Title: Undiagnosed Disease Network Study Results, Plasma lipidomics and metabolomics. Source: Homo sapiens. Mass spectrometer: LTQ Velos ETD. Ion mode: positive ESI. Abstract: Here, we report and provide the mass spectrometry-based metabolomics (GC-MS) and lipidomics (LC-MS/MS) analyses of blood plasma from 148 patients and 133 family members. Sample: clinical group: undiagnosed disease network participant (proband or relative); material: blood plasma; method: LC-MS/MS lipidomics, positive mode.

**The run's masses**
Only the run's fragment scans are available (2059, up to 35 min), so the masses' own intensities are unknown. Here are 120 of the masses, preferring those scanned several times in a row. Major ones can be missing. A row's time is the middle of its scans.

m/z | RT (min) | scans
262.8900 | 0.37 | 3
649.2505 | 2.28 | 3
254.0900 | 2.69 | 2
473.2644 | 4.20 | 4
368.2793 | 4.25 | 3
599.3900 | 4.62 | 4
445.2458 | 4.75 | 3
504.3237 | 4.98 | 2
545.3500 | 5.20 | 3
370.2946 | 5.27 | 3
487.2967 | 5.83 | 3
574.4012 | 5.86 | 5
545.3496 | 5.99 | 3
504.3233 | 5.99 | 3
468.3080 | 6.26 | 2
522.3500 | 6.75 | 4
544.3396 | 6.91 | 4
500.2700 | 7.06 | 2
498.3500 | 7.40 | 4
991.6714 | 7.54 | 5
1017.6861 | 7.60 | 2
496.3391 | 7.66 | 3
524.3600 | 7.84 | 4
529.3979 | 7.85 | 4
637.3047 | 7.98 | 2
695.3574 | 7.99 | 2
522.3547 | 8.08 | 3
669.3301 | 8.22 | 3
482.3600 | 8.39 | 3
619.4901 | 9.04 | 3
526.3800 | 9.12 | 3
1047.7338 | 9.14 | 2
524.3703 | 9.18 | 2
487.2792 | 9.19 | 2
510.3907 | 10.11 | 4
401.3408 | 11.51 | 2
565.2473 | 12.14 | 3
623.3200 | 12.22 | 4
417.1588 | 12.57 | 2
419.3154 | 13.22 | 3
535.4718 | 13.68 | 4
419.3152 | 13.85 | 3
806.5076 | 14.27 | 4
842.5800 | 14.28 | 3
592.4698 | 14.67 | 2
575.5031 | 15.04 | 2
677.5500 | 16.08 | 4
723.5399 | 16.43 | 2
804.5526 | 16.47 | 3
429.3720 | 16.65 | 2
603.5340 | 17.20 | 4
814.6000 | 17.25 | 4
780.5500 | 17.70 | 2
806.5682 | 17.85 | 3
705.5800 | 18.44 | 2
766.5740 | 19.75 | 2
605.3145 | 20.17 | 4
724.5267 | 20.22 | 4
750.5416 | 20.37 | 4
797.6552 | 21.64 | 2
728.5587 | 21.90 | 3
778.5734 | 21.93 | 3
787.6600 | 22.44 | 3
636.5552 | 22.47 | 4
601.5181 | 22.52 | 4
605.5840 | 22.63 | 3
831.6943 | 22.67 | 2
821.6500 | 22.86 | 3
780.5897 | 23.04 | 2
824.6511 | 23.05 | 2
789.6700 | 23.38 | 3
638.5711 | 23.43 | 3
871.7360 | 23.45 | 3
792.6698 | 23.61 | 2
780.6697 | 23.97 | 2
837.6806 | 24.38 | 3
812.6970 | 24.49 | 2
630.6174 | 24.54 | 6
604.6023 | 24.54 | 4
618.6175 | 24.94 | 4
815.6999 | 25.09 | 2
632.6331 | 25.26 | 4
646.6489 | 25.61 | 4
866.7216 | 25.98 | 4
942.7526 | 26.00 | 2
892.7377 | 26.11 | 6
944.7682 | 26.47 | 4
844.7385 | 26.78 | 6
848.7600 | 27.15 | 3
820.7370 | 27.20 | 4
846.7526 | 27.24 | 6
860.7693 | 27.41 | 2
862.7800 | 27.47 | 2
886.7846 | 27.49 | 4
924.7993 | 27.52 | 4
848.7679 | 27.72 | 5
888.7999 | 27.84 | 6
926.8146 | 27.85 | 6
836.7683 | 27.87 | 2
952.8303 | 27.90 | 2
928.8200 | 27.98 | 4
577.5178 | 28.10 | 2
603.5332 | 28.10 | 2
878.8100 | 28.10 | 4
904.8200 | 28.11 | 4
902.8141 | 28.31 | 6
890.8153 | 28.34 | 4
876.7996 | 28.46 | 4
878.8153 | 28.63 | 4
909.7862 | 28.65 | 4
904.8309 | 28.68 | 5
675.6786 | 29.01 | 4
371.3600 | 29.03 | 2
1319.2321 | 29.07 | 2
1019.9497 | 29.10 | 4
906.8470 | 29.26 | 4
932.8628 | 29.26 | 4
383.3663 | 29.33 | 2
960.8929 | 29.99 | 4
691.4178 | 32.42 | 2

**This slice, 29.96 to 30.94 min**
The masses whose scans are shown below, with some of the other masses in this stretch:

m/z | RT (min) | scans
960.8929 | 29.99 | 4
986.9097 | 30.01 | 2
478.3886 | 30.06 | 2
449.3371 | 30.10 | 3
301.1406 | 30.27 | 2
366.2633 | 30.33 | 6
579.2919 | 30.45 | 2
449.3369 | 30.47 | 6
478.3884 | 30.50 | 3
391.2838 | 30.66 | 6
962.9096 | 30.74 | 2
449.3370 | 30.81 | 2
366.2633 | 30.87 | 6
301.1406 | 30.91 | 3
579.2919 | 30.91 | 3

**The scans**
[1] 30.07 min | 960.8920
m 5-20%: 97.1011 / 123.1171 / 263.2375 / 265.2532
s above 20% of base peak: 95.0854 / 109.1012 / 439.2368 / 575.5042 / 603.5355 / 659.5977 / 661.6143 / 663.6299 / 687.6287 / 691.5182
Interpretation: Composition C61H118NO6+; not identified further. Likely class: Glycerolipids.
Fragment ions: 95.0854 C7H11+ | 97.1011 C7H13+ | 109.1012 C8H13+ | 123.1171 C9H15+ | 263.2375 C18H31O+ | 265.2532 C18H33O+ | 575.5042 C37H67O4+ | 603.5355 C39H71O4+ | 659.5977 C43H79O4+ | 661.6143 C43H81O4+ | 663.6299 C43H83O4+ | 687.6287 C45H83O4+

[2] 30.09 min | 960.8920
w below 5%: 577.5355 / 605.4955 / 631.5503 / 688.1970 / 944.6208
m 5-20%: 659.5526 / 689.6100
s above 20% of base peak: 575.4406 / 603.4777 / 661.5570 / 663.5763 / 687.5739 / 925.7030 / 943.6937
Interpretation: Composition C61H118NO6+; not identified further. This scan alone may not settle the call. Some main peaks are unassigned, so the spectrum may be mixed.

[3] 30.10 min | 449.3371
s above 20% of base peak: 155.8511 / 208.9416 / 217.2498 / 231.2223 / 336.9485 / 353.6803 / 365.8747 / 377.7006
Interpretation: Best ion formula, uncertain: C26H45N2O4+. This scan alone may not settle the call.

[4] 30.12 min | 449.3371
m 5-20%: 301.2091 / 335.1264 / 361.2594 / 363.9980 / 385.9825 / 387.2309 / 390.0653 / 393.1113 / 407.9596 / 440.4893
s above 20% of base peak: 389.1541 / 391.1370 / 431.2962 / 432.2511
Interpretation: Best ion formula, uncertain: C26H45N2O4+. This scan alone may not settle the call. Some main peaks are unassigned, so the spectrum may be mixed.

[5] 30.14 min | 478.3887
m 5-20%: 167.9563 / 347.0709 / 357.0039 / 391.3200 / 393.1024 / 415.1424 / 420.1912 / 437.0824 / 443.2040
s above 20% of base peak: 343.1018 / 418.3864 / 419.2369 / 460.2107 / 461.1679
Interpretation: Best ion formula, uncertain: C29H52NO4+. Some main peaks are unassigned, so the spectrum may be mixed.

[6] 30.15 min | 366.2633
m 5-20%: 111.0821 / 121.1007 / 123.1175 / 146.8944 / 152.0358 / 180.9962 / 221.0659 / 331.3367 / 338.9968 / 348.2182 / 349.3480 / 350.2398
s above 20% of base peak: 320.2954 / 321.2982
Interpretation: Best ion formula, uncertain: C21H36NO4+. This scan alone may not settle the call.

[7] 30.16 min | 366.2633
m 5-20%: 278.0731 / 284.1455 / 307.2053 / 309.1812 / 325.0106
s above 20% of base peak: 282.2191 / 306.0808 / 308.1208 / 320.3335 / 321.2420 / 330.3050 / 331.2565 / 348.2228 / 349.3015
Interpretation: Best ion formula, uncertain: C21H36NO4+. Some main peaks are unassigned, so the spectrum may be mixed.

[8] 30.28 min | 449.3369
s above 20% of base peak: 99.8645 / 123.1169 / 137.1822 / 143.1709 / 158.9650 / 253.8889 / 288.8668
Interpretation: Best ion formula, uncertain: C26H45N2O4+. This scan alone may not settle the call.

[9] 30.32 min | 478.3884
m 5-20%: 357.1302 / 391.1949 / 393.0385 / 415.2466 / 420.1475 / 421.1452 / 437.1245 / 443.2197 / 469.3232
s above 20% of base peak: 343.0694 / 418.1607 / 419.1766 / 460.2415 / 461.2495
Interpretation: Best ion formula, uncertain: C29H52NO4+. Some main peaks are unassigned, so the spectrum may be mixed.

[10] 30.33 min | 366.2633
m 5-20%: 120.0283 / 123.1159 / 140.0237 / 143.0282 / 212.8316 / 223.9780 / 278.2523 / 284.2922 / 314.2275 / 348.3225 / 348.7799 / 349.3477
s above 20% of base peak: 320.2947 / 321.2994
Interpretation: Best ion formula, uncertain: C21H36NO4+. This scan alone may not settle the call.

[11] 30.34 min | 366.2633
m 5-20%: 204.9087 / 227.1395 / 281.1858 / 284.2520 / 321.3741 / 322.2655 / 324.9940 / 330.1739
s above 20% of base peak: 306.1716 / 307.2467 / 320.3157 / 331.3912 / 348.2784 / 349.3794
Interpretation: Best ion formula, uncertain: C21H36NO4+. Some main peaks are unassigned, so the spectrum may be mixed.

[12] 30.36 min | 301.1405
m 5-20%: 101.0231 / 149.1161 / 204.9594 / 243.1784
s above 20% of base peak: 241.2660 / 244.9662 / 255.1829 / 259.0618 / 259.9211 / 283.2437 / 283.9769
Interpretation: Best ion formula, uncertain: C16H22NaO4+. Some main peaks are unassigned, so the spectrum may be mixed.

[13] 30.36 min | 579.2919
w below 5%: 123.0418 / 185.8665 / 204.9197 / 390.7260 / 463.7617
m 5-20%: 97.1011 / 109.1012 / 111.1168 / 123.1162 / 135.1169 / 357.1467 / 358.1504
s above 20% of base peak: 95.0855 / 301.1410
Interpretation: Best ion formula, uncertain: C32H44NaO8+.
Fragment ions: 95.0855 C7H11+ | 97.1011 C7H13+ | 109.1012 C8H13+ | 111.1168 C8H15+ | 123.0418 C5H8NaO2+ | 123.1162 C9H15+ | 135.1169 C10H15+ | 301.1410 C16H22NaO4+ | 357.1467 C22H22NaO3+

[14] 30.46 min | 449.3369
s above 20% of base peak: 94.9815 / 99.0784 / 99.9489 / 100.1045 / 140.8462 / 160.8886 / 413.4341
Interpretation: Best ion formula, uncertain: C26H45N2O4+. This scan alone may not settle the call.

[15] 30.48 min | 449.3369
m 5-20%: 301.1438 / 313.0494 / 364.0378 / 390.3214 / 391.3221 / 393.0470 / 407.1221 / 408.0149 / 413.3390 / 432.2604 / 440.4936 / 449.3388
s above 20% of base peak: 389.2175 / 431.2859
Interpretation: Best ion formula, uncertain: C26H45N2O4+. This scan alone may not settle the call. Some main peaks are unassigned, so the spectrum may be mixed.

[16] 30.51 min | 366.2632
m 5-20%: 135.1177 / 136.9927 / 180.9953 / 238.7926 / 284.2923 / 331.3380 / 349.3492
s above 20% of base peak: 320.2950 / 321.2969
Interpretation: Best ion formula, uncertain: C21H36NO4+. This scan alone may not settle the call.

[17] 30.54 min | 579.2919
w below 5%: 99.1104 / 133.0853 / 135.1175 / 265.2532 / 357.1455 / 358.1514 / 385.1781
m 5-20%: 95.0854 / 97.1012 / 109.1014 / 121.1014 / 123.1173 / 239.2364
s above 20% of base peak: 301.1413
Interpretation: Best ion formula, uncertain: C32H44NaO8+.
Fragment ions: 95.0854 C7H11+ | 97.1012 C7H13+ | 109.1014 C8H13+ | 121.1014 C9H13+ | 123.1173 C9H15+ | 239.2364 C16H31O+ | 301.1413 C16H22NaO4+ | 357.1455 C22H22NaO3+

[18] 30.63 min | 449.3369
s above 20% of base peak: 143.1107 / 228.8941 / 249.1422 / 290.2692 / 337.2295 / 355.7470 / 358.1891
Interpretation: Best ion formula, uncertain: C26H45N2O4+. This scan alone may not settle the call.

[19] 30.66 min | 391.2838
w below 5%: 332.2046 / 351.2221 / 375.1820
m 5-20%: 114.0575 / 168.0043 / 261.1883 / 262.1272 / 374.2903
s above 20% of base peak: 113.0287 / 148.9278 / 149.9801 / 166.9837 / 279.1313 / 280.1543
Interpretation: Best ion formula, uncertain: C24H39O4+. This scan alone may not settle the call. Some main peaks are unassigned, so the spectrum may be mixed.

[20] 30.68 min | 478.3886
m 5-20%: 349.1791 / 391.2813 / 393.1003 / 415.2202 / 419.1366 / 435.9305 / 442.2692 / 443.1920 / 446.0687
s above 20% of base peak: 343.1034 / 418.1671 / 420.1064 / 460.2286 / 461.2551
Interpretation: Best ion formula, uncertain: C29H52NO4+. Some main peaks are unassigned, so the spectrum may be mixed.

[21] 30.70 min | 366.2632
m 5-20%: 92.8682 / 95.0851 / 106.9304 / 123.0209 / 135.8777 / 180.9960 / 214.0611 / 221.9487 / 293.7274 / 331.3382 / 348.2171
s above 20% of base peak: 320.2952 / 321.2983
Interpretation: Best ion formula, uncertain: C21H36NO4+. This scan alone may not settle the call.

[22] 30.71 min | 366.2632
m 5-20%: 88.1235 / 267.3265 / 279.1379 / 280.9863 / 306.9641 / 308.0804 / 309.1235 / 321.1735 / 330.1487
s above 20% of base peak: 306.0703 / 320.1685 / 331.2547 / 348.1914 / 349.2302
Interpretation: Best ion formula, uncertain: C21H36NO4+. Some main peaks are unassigned, so the spectrum may be mixed.

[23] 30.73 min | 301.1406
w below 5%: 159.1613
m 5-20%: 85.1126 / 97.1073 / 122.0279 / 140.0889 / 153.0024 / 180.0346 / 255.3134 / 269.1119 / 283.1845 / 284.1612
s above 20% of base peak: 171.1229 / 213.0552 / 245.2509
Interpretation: Best ion formula, uncertain: C16H22NaO4+. This scan alone may not settle the call. Some main peaks are unassigned, so the spectrum may be mixed.

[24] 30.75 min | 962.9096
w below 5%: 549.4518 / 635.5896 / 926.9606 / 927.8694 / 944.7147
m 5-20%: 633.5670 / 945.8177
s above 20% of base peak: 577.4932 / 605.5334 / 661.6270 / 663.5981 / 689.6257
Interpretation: Best ion formula, uncertain: C61H120NO6+. This scan alone may not settle the call.

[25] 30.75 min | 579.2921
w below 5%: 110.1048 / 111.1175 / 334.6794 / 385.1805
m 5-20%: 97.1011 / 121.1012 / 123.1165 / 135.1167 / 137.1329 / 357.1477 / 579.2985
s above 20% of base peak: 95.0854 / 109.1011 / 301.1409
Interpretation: Best ion formula, uncertain: C32H44NaO8+.
Fragment ions: 95.0854 C7H11+ | 97.1011 C7H13+ | 109.1011 C8H13+ | 111.1175 C8H15+ | 121.1012 C9H13+ | 123.1165 C9H15+ | 135.1167 C10H15+ | 137.1329 C10H17+ | 301.1409 C16H22NaO4+ | 357.1477 C22H22NaO3+ | 579.2985 precursor

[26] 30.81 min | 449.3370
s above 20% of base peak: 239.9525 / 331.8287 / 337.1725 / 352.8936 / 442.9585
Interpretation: Best ion formula, uncertain: C26H45N2O4+. This scan alone may not settle the call.

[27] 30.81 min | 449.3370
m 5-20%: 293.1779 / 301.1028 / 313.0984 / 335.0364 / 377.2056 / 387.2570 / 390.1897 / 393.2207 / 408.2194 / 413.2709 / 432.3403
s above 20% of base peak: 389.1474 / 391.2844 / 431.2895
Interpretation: Best ion formula, uncertain: C26H45N2O4+. This scan alone may not settle the call. Some main peaks are unassigned, so the spectrum may be mixed.

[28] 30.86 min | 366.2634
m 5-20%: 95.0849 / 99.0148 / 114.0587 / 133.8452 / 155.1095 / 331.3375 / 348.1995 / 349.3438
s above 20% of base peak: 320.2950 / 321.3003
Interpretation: Composition C21H36NO4+; not identified further. This scan alone may not settle the call.

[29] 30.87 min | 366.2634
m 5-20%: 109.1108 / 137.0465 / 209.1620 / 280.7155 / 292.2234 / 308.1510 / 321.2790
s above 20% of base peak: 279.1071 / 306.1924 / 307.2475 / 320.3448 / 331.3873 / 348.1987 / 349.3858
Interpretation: Best ion formula, uncertain: C21H36NO4+. This scan alone may not settle the call. Some main peaks are unassigned, so the spectrum may be mixed.

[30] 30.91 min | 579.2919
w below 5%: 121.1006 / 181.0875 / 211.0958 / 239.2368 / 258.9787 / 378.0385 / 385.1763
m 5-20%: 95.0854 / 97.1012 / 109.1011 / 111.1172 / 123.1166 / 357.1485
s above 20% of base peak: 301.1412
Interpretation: Best ion formula, uncertain: C32H44NaO8+.
Fragment ions: 95.0854 C7H11+ | 97.1012 C7H13+ | 109.1011 C8H13+ | 111.1172 C8H15+ | 123.1166 C9H15+ | 239.2368 C16H31O+ | 301.1412 C16H22NaO4+

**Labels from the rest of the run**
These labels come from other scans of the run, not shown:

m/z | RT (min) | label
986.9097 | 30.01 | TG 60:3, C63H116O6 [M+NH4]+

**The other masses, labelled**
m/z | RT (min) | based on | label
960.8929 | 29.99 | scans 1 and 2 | C61H118NO6+
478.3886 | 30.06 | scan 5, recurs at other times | tentatively C29H52NO4+ (the spectrum may be mixed) (perhaps background, or a peak's tail)
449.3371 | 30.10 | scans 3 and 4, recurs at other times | tentatively C26H45N2O4+ (perhaps background, or a peak's tail)
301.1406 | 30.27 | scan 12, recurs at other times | tentatively C16H22NaO4+ (the spectrum may be mixed) (perhaps background, or a peak's tail)
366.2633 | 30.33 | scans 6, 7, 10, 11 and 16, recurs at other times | tentatively C21H36NO4+ (perhaps background, or a peak's tail)
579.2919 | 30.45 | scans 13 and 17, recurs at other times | tentatively C32H44NaO8+ (perhaps background, or a peak's tail)
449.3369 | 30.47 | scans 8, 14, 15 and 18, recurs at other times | tentatively C26H45N2O4+ (perhaps background, or a peak's tail)
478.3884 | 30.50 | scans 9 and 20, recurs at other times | tentatively C29H52NO4+ (the spectrum may be mixed) (perhaps background, or a peak's tail)
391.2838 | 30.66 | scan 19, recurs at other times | tentatively C24H39O4+ (the spectrum may be mixed) (perhaps background, or a peak's tail)
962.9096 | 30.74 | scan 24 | tentatively C61H120NO6+
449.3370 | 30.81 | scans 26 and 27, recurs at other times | tentatively C26H45N2O4+ (perhaps background, or a peak's tail)
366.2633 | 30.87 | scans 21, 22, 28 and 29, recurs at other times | tentatively C21H36NO4+ (perhaps background, or a peak's tail)
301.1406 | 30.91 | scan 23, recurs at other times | tentatively C16H22NaO4+ (the spectrum may be mixed) (perhaps background, or a peak's tail)
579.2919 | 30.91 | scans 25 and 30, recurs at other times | tentatively C32H44NaO8+ (perhaps background, or a peak's tail)